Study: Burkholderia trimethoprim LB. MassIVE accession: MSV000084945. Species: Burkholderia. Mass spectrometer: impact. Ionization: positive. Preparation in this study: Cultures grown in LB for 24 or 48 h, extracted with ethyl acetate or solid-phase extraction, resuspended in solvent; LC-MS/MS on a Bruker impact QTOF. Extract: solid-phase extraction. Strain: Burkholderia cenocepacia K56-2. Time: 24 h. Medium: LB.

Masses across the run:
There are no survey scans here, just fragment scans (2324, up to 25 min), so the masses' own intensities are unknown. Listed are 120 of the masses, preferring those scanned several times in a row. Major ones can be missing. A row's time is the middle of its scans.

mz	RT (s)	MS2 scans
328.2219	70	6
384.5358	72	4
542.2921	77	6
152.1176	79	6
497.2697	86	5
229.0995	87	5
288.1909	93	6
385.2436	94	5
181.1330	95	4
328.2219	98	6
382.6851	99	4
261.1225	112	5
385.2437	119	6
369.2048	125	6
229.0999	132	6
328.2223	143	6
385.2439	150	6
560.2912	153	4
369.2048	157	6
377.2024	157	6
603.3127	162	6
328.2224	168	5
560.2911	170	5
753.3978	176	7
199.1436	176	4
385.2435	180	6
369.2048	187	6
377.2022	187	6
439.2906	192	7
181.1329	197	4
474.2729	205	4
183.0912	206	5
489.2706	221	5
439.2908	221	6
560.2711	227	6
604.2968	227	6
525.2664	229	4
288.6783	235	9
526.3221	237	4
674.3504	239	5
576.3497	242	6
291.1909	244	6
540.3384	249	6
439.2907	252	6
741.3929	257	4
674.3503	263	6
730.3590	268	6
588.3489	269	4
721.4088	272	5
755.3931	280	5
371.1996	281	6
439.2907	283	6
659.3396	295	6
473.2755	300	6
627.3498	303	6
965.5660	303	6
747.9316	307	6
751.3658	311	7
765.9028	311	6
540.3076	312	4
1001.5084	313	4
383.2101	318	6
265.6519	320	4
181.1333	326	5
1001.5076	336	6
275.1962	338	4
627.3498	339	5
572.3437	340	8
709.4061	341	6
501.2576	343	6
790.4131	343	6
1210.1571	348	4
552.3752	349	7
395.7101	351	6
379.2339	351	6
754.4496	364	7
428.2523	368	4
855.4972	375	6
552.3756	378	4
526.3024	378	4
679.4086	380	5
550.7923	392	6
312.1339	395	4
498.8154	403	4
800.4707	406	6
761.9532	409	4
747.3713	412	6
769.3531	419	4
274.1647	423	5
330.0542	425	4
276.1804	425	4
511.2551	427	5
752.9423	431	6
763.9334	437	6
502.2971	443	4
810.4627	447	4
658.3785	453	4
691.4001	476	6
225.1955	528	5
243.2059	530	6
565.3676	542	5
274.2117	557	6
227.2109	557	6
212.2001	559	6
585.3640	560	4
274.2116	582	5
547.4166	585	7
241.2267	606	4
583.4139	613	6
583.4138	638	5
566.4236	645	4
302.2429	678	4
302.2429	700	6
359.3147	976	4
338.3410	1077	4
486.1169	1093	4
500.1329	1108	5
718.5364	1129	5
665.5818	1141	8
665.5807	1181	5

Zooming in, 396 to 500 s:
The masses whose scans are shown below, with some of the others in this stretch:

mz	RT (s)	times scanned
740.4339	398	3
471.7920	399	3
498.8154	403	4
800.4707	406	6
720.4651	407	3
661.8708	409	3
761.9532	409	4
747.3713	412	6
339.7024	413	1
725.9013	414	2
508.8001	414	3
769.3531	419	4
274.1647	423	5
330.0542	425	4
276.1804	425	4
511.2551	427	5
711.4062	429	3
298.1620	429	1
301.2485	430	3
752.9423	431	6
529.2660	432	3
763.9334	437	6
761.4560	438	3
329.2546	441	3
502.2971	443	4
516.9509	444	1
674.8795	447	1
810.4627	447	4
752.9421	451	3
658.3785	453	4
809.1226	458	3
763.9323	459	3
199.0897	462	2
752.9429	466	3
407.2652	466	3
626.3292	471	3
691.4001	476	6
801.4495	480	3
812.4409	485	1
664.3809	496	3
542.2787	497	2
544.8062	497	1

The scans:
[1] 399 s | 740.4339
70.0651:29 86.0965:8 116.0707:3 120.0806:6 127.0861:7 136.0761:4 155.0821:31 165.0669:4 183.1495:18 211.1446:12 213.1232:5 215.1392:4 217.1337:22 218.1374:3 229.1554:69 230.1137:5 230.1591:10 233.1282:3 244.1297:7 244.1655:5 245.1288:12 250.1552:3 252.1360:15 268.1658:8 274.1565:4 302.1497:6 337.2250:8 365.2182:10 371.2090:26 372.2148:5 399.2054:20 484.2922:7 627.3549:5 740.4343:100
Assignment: Tentative composition C38H58N7O8+.
Peak formulas, by exact mass:
  740.4343: precursor
  627.3549: C37H47N4O5+
  484.2922: C26H38N5O4+
  399.2054: C26H27N2O2+
  365.2182: C18H29N4O4+
  302.1497: C16H20N3O3+
  268.1658: C13H22N3O3+
  250.1552: C13H20N3O2+
  245.1288: C14H17N2O2+
  244.1655: C11H22N3O3+
  217.1337: C13H17N2O+
  215.1392: C10H19N2O3+
  213.1232: C10H17N2O3+
  211.1446: C11H19N2O2+
  183.1495: C10H19N2O+
  155.0821: C7H11N2O2+
  136.0761: C8H10NO+
  127.0861: C6H11N2O+
  120.0806: C8H10N+
  116.0707: C5H10NO2+
  86.0965: C5H12N+
  70.0651: C4H8N+

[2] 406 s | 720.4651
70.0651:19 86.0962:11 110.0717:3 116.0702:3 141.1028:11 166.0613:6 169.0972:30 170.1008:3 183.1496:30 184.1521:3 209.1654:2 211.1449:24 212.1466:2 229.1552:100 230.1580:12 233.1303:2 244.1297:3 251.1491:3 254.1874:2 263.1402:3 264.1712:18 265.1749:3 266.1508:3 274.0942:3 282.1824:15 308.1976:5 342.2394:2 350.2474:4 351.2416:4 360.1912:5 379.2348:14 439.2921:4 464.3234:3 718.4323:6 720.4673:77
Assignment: Tentative composition C36H62N7O8+.
Peak formulas, by exact mass:
  720.4673: precursor
  229.1552: C11H21N2O3+
  183.1496: C10H19N2O+
  169.0972: C8H13N2O2+
  166.0613: C7H8N3O2+
  141.1028: C7H13N2O+
  86.0962: C5H12N+
  70.0651: C4H8N+

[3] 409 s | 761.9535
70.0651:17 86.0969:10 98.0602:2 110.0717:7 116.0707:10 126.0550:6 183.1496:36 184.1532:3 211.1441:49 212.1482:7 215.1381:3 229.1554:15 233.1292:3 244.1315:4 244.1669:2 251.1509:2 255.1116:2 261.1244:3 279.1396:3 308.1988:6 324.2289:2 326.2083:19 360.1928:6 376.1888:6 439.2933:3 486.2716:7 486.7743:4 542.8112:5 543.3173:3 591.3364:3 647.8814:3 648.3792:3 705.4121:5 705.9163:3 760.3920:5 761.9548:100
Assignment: Small ions: 126.0550 C6H8NO2+, 116.0707 C5H10NO2+, 86.0969 C5H12N+, 70.0651 C4H8N+. Commonly read as 86.0969 (leucine or isoleucine immonium), 70.0651 (proline immonium), though other structures fit.

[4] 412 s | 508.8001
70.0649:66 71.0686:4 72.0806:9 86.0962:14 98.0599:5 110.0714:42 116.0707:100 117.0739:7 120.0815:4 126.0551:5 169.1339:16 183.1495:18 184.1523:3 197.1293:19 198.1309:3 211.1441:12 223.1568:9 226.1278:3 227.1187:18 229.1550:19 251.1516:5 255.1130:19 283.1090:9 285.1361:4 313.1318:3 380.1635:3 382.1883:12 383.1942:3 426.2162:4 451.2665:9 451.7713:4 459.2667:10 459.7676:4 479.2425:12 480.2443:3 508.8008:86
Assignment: Small ions: 169.1339 C9H17N2O+, 116.0707 C5H10NO2+, 98.0599 C5H8NO+, 86.0962 C5H12N+, 72.0806 C4H10N+, 70.0649 C4H8N+. Commonly read as 70.0649 (proline immonium), though other structures fit.

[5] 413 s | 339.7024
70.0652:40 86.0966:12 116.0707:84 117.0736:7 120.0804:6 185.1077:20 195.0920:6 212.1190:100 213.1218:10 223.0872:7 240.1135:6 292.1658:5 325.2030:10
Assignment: Small ions: 120.0804 C8H10N+, 116.0707 C5H10NO2+, 86.0966 C5H12N+, 70.0652 C4H8N+. Commonly read as 70.0652 (proline immonium), though other structures fit.

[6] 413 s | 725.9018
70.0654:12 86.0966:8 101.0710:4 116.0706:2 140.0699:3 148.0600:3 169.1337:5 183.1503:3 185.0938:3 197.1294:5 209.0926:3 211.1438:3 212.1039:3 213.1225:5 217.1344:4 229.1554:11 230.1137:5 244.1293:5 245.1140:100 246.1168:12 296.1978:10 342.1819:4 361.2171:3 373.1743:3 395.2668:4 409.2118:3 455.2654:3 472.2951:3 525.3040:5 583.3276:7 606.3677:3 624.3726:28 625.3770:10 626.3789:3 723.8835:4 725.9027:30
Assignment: Small ions: 86.0966 C5H12N+, 70.0654 C4H8N+.

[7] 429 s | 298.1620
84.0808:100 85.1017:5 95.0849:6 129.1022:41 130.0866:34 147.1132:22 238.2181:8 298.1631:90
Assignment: Tentative composition C13H25NNaO5+. This ion alone may not settle the call.
Peak formulas, by exact mass:
  298.1631: precursor
  130.0866: C6H12NO2+
  95.0849: C7H11+
  85.1017: C6H13+
  84.0808: C5H10N+

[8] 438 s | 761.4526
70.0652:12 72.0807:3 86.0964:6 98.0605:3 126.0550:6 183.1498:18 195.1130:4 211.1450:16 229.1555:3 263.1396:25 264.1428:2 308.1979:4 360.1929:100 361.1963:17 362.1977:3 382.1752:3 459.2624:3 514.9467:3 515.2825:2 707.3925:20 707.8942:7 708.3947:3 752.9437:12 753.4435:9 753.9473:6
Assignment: Small ions: 126.0550 C6H8NO2+, 86.0964 C5H12N+, 70.0652 C4H8N+.

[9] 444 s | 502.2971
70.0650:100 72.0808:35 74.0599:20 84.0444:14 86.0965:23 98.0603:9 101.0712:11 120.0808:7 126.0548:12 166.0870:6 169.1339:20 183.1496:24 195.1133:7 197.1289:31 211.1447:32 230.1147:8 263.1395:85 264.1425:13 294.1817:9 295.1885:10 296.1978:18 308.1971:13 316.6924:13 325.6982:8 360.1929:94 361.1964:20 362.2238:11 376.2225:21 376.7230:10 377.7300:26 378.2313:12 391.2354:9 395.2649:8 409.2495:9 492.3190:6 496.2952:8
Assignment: Small ions: 169.1339 C9H17N2O+, 126.0548 C6H8NO2+, 120.0808 C8H10N+, 101.0712 C4H9N2O+, 98.0603 C5H8NO+, 86.0965 C5H12N+, 84.0444 C4H6NO+, 74.0599 C3H8NO+, 72.0808 C4H10N+, 70.0650 C4H8N+. Commonly read as 86.0965 (leucine or isoleucine immonium), 70.0650 (proline immonium), though other structures fit.

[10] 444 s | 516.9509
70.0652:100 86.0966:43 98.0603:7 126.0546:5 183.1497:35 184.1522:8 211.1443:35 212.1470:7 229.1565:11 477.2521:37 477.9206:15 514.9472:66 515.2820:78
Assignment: Small ions: 98.0603 C5H8NO+, 86.0966 C5H12N+, 70.0652 C4H8N+. Commonly read as 86.0966 (leucine or isoleucine immonium), 70.0652 (proline immonium), though other structures fit.

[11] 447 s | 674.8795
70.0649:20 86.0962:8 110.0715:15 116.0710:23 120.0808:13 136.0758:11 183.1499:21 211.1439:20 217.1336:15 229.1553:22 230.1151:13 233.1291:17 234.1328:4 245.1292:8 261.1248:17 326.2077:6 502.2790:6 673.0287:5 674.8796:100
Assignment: Small ions: 136.0758 C8H10NO+, 120.0808 C8H10N+, 116.0710 C5H10NO2+, 86.0962 C5H12N+, 70.0649 C4H8N+. Commonly read as 136.0758 (tyrosine immonium), 120.0808 (phenylalanine immonium), 86.0962 (leucine or isoleucine immonium), though other structures fit.

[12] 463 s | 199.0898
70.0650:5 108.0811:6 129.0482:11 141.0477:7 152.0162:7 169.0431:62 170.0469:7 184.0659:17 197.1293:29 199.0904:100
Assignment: C9H15N2OS+; most likely C9H14N2OS as [M+H]+. No structure assigned.
Peak formulas, by exact mass:
  199.0904: precursor
  184.0659: C8H12N2OS+•
  169.0431: C7H9N2OS+ loss of C2H6
  141.0477: C6H9N2S+ loss of C3H6O
  129.0482: C5H9N2S+ loss of C4H6O
  108.0811: C7H10N+ loss of C2H5NOS
  70.0650: C4H8N+

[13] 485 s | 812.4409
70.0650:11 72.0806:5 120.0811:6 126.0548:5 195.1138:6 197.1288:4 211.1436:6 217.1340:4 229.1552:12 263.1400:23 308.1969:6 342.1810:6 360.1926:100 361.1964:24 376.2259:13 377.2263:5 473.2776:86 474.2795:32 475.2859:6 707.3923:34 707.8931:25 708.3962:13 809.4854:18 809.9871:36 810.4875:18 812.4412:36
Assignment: Small ions: 126.0548 C6H8NO2+, 120.0811 C8H10N+, 72.0806 C4H10N+, 70.0650 C4H8N+.

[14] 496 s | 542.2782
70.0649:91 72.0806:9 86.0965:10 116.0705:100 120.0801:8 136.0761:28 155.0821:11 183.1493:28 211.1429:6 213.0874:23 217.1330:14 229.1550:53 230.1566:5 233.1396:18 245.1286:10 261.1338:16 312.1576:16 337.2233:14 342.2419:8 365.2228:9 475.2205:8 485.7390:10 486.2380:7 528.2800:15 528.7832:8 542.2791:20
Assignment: Small ions: 136.0761 C8H10NO+, 120.0801 C8H10N+, 116.0705 C5H10NO2+, 86.0965 C5H12N+, 72.0806 C4H10N+, 70.0649 C4H8N+. Commonly read as 136.0761 (tyrosine immonium), 70.0649 (proline immonium), though other structures fit.

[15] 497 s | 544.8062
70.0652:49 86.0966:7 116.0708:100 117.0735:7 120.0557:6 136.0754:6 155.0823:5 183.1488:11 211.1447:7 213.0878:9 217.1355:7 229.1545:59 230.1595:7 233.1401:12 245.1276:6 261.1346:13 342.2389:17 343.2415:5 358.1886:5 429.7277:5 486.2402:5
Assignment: Small ions: 136.0754 C8H10NO+, 120.0557 C6H6N3+, 116.0708 C5H10NO2+, 86.0966 C5H12N+, 70.0652 C4H8N+. Commonly read as 70.0652 (proline immonium), though other structures fit.

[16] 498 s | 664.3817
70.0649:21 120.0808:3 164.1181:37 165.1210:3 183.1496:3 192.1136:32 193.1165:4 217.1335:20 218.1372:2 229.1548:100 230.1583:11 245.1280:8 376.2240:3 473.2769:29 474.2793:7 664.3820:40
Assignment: C35H50N7O6+; most likely C35H49N7O6 as [M+H]+. No structure assigned. Likely class: Carboxylic acids and derivatives.
Peak formulas, by exact mass:
  664.3820: precursor
  245.1280: C14H17N2O2+
  229.1548: C11H21N2O3+
  217.1335: C13H17N2O+
  192.1136: C10H14N3O+
  164.1181: C9H14N3+
  70.0649: C4H8N+

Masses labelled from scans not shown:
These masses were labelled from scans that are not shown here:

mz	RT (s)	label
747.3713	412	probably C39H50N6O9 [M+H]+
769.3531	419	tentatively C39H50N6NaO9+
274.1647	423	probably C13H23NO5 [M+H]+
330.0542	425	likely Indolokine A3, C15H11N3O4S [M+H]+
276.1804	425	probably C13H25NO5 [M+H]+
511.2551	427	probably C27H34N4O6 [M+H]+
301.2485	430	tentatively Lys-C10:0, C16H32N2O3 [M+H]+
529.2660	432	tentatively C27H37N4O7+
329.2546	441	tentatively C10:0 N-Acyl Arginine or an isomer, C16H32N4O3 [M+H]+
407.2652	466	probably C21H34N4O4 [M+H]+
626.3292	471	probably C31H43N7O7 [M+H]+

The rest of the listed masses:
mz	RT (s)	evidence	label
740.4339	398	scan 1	tentatively C38H58N7O8+
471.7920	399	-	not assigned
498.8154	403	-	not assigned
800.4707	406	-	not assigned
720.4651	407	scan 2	tentatively C36H62N7O8+
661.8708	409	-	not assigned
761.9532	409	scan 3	not assigned
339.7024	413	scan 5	not assigned
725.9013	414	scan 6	not assigned
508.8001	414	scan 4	not assigned
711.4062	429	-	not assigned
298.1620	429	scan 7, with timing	probably [M+Na]+ of the molecule that gives 276.1804 (C13H25NO5)
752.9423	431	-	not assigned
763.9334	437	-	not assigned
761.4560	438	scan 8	not assigned
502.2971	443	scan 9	not assigned
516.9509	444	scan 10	not assigned
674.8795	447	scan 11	not assigned
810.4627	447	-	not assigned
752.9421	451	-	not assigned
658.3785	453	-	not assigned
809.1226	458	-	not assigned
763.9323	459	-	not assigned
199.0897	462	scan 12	probably C9H14N2OS [M+H]+
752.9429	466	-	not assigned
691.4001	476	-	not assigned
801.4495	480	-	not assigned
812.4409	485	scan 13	not assigned
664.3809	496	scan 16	probably C35H49N7O6 [M+H]+
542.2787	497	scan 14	not assigned
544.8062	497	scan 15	not assigned

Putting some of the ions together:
- At 425 s, 2 masses probably come from one molecule, C13H25NO5: 276.1804 [M+H]+ and 298.1620 [M+Na]+.